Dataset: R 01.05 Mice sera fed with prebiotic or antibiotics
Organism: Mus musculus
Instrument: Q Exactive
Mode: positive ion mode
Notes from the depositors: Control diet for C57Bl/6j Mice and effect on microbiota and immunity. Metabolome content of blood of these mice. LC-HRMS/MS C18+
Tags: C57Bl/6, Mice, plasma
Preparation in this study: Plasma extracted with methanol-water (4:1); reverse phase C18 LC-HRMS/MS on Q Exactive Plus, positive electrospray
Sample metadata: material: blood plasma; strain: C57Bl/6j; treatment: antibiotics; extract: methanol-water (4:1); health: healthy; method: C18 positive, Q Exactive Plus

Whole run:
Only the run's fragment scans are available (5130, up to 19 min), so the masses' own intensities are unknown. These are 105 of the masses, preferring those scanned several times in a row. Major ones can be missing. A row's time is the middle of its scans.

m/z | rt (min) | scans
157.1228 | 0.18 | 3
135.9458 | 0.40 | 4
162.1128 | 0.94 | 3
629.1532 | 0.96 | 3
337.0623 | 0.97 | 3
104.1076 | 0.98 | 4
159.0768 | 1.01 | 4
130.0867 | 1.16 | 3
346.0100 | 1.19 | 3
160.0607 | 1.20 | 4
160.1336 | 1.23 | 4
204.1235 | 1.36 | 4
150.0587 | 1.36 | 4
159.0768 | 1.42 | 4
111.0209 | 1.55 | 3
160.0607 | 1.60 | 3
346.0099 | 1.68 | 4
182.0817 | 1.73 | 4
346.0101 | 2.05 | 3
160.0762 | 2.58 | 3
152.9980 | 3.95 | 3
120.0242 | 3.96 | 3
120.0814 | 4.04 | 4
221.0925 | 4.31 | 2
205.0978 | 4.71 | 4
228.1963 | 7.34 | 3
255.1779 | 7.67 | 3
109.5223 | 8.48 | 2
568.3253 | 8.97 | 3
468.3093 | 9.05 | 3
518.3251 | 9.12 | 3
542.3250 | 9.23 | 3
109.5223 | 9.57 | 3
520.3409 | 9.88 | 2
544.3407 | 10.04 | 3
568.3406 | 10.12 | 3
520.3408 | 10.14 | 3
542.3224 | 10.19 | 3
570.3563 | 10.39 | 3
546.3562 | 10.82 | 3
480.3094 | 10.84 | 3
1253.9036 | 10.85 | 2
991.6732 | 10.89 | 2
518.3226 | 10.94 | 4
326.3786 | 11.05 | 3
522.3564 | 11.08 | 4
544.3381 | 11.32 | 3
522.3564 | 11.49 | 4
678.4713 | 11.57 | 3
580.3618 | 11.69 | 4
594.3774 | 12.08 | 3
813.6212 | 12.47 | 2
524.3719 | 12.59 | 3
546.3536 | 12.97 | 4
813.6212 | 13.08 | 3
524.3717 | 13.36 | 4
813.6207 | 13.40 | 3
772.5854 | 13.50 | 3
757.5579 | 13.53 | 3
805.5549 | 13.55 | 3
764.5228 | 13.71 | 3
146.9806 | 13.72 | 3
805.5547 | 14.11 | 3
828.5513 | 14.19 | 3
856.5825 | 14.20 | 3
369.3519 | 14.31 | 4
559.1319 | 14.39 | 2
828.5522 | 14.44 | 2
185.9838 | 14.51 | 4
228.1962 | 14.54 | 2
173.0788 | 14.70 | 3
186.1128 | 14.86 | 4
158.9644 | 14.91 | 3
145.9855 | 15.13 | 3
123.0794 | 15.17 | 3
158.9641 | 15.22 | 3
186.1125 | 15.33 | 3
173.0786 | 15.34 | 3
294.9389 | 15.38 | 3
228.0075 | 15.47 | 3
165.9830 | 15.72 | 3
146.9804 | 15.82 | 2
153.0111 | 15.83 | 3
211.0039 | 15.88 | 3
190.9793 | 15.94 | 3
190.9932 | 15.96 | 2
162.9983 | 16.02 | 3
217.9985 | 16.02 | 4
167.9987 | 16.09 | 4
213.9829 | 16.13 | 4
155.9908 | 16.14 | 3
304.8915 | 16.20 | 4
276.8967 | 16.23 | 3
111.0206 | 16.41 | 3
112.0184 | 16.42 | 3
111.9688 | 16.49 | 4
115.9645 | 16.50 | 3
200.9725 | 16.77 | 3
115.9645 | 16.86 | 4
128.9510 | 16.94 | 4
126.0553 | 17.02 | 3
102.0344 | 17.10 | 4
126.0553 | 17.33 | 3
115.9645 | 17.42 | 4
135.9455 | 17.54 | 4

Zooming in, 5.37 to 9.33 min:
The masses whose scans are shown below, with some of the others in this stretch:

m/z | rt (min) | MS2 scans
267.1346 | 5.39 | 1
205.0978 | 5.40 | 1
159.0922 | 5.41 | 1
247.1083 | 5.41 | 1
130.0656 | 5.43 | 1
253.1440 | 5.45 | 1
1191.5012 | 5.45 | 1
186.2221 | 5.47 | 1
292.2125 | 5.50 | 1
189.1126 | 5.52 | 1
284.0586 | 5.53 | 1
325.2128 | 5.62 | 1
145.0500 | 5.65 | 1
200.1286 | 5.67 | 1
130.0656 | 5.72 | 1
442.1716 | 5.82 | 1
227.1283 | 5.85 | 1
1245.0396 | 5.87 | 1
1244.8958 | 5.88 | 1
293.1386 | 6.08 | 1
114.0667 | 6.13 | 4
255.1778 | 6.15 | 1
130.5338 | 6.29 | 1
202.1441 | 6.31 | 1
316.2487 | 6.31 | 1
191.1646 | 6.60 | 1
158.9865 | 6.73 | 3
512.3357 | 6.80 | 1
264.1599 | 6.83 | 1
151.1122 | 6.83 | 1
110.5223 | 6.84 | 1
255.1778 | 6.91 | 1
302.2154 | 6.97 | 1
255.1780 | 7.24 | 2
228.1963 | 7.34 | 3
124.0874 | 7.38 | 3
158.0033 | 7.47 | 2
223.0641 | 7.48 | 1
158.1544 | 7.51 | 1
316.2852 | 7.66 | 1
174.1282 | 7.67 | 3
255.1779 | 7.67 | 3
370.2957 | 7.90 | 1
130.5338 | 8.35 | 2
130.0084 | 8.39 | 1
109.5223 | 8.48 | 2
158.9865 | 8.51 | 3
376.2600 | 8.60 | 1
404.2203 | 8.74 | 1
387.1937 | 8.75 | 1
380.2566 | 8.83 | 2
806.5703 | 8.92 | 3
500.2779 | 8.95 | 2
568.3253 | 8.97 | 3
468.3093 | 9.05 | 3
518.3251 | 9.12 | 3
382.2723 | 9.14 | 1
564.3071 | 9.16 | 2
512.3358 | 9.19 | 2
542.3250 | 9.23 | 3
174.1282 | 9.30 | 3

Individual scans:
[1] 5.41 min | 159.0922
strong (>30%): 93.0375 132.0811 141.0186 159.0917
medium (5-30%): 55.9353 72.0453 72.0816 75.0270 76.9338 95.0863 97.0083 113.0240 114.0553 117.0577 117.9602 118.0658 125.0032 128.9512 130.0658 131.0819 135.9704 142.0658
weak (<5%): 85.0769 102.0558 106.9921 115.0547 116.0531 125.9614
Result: Ion formula C10H11N2+; adduct and structure open. Possibly formed in the source.

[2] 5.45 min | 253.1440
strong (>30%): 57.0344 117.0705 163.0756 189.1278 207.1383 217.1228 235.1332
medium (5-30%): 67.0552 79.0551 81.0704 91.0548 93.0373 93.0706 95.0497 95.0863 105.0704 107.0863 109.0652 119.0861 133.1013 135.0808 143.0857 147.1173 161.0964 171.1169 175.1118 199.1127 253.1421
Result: C14H21O4+; most likely C14H20O4 as [M+H]+. No structure assigned. (p = 0.96).
Peak formulas, by exact mass: 57.0344 C3H5O+ | 67.0552 C5H7+ | 79.0551 C6H7+ | 81.0704 C6H9+ | 91.0548 C7H7+ | 93.0706 C7H9+ | 95.0497 C6H7O+ | 95.0863 C7H11+ | 105.0704 C8H9+ | 107.0863 C8H11+ | 109.0652 C7H9O+ | 117.0705 C9H9+ | 119.0861 C9H11+ | 133.1013 C10H13+ | 135.0808 C9H11O+ | 143.0857 C11H11+ | 147.1173 C11H15+ | 161.0964 C11H13O+ | 163.0756 C10H11O2+ | 171.1169 C13H15+ | 189.1278 C13H17O+ | 199.1127 C14H15O+ | 207.1383 C13H19O2+ | 217.1228 C14H17O2+ | 253.1421 precursor

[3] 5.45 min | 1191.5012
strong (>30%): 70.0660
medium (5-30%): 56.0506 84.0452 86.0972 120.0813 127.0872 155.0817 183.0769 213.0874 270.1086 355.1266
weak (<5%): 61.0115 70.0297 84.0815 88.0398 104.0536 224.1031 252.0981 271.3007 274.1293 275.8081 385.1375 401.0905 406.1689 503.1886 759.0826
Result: Small ions: 120.0813 C8H10N+, 86.0972 C5H12N+, 84.0452 C4H6NO+, 70.0660 C4H8N+. Commonly read as 70.0660 (proline immonium), though other structures fit.

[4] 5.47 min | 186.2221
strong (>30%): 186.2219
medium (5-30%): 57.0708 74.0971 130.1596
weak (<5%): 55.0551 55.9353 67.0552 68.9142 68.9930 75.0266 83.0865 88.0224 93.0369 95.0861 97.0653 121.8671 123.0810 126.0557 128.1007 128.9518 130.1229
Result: Ion formula C12H28N+; adduct and structure open. This scan alone may not settle the call. (p = 0.98).
Peak formulas, by exact mass: 55.0551 C4H7+ | 57.0708 C4H9+ | 74.0971 C4H12N+ | 83.0865 C6H11+ | 130.1596 C8H20N+ | 186.2219 precursor

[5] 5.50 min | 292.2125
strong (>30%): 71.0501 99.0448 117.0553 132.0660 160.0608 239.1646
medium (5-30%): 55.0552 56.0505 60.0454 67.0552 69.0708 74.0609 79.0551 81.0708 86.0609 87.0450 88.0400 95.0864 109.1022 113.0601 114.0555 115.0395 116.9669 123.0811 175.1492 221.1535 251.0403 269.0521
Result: Small ions: 132.0660 C5H10NO3+, 117.0553 C5H9O3+, 88.0400 C3H6NO2+, 87.0450 C4H7O2+, 86.0609 C4H8NO+, 81.0708 C6H9+, 79.0551 C6H7+, 74.0609 C3H8NO+, 71.0501 C4H7O+, 69.0708 C5H9+, 67.0552 C5H7+, 60.0454 C2H6NO+, 56.0505 C3H6N+, 55.0552 C4H7+.

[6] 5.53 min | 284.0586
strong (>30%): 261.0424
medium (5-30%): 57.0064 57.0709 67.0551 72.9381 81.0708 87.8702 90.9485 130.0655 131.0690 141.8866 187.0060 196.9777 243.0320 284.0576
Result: Small ions: 130.0655 C9H8N+, 81.0708 C6H9+, 67.0551 C5H7+, 57.0709 C4H9+.

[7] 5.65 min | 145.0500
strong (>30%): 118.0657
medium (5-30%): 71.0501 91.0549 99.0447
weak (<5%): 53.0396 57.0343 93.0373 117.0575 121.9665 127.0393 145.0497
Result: Ion formula C6H9O4+; adduct and structure open. Much of the strong signal is not assigned to this ion.

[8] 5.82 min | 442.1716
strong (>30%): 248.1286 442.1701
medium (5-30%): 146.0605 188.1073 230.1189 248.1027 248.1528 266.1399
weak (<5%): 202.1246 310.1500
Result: Ion formula probably C20H28NO10+. (p = 0.75).
Peak formulas, by exact mass: 146.0605 C9H8NO+ | 188.1073 C12H14NO+ | 202.1246 C13H16NO+ | 230.1189 C14H16NO2+ | 248.1286 C14H18NO3+ | 266.1399 C14H20NO4+ | 442.1701 precursor

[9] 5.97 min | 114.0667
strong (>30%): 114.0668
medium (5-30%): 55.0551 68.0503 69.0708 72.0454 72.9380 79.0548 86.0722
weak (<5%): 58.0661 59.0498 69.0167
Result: Ion formula C4H8N3O+; adduct and structure open.

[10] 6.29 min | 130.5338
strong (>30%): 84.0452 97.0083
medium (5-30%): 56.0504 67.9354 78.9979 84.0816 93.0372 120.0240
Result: Not annotated.

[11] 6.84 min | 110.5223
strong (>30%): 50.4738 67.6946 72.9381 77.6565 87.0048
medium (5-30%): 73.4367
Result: Likely inorganic or metal-containing ion. This scan alone may not settle the call. (p = 0.78)

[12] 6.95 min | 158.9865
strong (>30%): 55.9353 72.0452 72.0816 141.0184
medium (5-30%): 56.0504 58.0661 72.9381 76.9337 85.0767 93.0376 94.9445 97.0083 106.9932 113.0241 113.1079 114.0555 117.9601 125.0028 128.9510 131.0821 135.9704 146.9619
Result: No annotation.

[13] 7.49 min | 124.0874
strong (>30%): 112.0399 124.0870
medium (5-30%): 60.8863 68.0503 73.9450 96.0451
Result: Small ions: 68.0503 C4H6N+.

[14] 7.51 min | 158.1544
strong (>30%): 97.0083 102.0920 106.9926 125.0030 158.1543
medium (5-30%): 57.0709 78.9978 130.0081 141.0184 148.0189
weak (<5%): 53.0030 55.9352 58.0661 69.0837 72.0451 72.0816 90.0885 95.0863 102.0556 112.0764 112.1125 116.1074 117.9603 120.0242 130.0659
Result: C9H20NO+; most likely C9H19NO as [M+H]+. No structure assigned.

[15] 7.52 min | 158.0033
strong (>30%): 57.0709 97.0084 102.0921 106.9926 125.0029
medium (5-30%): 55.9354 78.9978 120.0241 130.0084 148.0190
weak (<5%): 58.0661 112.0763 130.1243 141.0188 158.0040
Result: Mass differences fit CO to 130.0084.

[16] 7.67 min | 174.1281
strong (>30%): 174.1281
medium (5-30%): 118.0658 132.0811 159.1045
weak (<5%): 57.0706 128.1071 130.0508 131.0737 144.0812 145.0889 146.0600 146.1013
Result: Likely 2,2,4-Trimethyl-1,2-dihydroquinoline, CC1=CC(C)(C)Nc2ccccc21 (C12H15N, [M+H]+). (p = 0.85). Likely class: Quinolines and derivatives.
Chance of each structure for C12H15N [M+H]+: 2,2,4-Trimethyl-1,2-dihydroquinoline, CC1=CC(C)(C)Nc2ccccc21: 0.85 | not listed: 0.15
Peak formulas, by exact mass: 57.0706 C4H9+ | 118.0658 C8H8N+ | 131.0737 C9H9N+• | 132.0811 C9H10N+ | 144.0812 C10H10N+ | 145.0889 C10H11N+• | 159.1045 C11H13N+• | 174.1281 precursor

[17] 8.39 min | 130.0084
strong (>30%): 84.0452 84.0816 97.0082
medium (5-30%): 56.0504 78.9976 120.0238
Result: Likely aluminium adduct ion: AlC3H5NO3+. (p = 0.52)

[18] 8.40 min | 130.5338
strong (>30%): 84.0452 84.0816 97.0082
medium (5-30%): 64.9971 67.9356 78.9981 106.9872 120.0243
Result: No annotation.

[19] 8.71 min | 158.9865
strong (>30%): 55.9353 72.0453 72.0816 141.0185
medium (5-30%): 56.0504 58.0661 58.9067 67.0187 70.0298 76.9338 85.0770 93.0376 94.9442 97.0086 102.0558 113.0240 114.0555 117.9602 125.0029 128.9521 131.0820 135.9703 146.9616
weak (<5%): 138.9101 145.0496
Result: Small ions: 67.0187 C4H3O+.

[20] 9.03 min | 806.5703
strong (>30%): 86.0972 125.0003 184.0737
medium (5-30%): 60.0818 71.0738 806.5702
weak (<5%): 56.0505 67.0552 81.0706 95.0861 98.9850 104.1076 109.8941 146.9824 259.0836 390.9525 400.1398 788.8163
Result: Probably PC 38:6, C46H80NO8P, as [M+H]+. (p = 0.80).
Peak formulas, by exact mass: 56.0505 C3H6N+ | 60.0818 C3H10N+ | 86.0972 C5H12N+ | 104.1076 C5H14NO+ | 125.0003 C2H6O4P+ | 184.0737 C5H15NO4P+ | 806.5702 precursor

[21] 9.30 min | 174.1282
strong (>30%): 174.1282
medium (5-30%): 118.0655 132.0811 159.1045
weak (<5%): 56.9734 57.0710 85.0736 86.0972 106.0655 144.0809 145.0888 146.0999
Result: Likely 2,2,4-Trimethyl-1,2-dihydroquinoline, CC1=CC(C)(C)Nc2ccccc21 (C12H15N, [M+H]+). (p = 0.81).
Chance of each structure for C12H15N [M+H]+: 2,2,4-Trimethyl-1,2-dihydroquinoline, CC1=CC(C)(C)Nc2ccccc21: 0.81 | not listed: 0.19
Peak formulas, by exact mass: 57.0710 C4H9+ | 86.0972 C5H12N+ | 106.0655 C7H8N+ | 118.0655 C8H8N+ | 132.0811 C9H10N+ | 144.0809 C10H10N+ | 145.0888 C10H11N+• | 159.1045 C11H13N+• | 174.1282 precursor

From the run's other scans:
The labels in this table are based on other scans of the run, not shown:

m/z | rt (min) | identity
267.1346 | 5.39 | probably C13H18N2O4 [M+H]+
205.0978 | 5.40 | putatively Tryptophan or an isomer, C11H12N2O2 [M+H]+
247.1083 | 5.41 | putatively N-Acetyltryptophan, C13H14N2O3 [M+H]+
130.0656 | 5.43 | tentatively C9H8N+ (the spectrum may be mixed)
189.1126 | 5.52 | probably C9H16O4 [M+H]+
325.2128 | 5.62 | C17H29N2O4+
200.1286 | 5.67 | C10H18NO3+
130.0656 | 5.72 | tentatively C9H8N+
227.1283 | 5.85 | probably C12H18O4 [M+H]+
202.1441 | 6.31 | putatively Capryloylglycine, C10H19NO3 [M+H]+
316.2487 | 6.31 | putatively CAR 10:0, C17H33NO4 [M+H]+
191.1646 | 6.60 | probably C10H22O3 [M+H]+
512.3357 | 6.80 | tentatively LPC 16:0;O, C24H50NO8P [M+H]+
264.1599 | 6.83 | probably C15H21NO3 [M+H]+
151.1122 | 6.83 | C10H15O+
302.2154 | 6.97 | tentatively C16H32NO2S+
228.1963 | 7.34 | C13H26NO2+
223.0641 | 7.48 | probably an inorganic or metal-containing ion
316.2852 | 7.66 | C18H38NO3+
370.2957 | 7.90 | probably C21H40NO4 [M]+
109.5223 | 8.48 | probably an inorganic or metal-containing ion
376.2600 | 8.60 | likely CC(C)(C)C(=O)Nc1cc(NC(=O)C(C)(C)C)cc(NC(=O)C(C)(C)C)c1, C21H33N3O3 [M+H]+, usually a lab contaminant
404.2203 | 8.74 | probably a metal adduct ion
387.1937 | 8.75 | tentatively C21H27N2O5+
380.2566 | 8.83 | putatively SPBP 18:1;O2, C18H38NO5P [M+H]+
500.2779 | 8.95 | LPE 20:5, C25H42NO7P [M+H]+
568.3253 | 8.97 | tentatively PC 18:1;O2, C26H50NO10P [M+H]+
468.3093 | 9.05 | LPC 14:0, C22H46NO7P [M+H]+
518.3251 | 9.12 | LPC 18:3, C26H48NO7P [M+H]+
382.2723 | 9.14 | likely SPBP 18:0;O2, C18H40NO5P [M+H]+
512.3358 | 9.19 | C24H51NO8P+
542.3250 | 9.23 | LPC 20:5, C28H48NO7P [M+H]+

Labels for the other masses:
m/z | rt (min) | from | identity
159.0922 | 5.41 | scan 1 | probably C10H11N2+
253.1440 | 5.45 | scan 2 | probably C14H20O4 [M+H]+
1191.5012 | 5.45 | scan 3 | not assigned
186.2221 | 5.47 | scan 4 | probably C12H28N+
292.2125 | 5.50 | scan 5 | not assigned
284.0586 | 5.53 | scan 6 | not assigned
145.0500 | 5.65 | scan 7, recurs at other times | probably C6H9O4+ (the spectrum may be mixed) (perhaps background, or a peak's tail)
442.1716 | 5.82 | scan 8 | tentatively C20H28NO10+
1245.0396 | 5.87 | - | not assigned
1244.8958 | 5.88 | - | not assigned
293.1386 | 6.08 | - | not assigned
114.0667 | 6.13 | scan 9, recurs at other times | probably C4H8N3O+ (perhaps background, or a peak's tail)
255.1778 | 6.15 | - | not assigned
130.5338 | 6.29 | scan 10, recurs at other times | not assigned (perhaps background, or a peak's tail)
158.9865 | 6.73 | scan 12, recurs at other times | not assigned (perhaps background, or a peak's tail)
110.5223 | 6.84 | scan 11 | probably an inorganic or metal-containing ion
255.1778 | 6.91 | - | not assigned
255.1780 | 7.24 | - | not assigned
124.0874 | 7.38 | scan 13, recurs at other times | not assigned (perhaps background, or a peak's tail)
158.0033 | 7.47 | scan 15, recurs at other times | not assigned (perhaps background, or a peak's tail)
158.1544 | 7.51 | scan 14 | probably C9H19NO [M+H]+
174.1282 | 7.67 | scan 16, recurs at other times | likely 2,2,4-Trimethyl-1,2-dihydroquinoline, C12H15N [M+H]+, usually a lab contaminant (perhaps background, or a peak's tail)
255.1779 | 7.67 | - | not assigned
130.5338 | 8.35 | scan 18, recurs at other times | not assigned (perhaps background, or a peak's tail)
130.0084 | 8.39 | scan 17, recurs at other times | probably an aluminium adduct ion (perhaps background, or a peak's tail)
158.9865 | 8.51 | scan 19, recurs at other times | not assigned (perhaps background, or a peak's tail)
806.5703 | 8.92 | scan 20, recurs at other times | likely PC 38:6, C46H80NO8P [M+H]+ (perhaps background, or a peak's tail)
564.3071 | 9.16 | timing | probably [M+Na]+ of the molecule that gives 542.3250 (LPC 20:5)
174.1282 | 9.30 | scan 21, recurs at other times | likely 2,2,4-Trimethyl-1,2-dihydroquinoline, C12H15N [M+H]+, usually a lab contaminant (perhaps background, or a peak's tail)

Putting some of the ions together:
- At 9.23 min, 2 masses probably come from one molecule, LPC 20:5 (C28H48NO7P): 542.3250 [M+H]+ and 564.3071 [M+Na]+.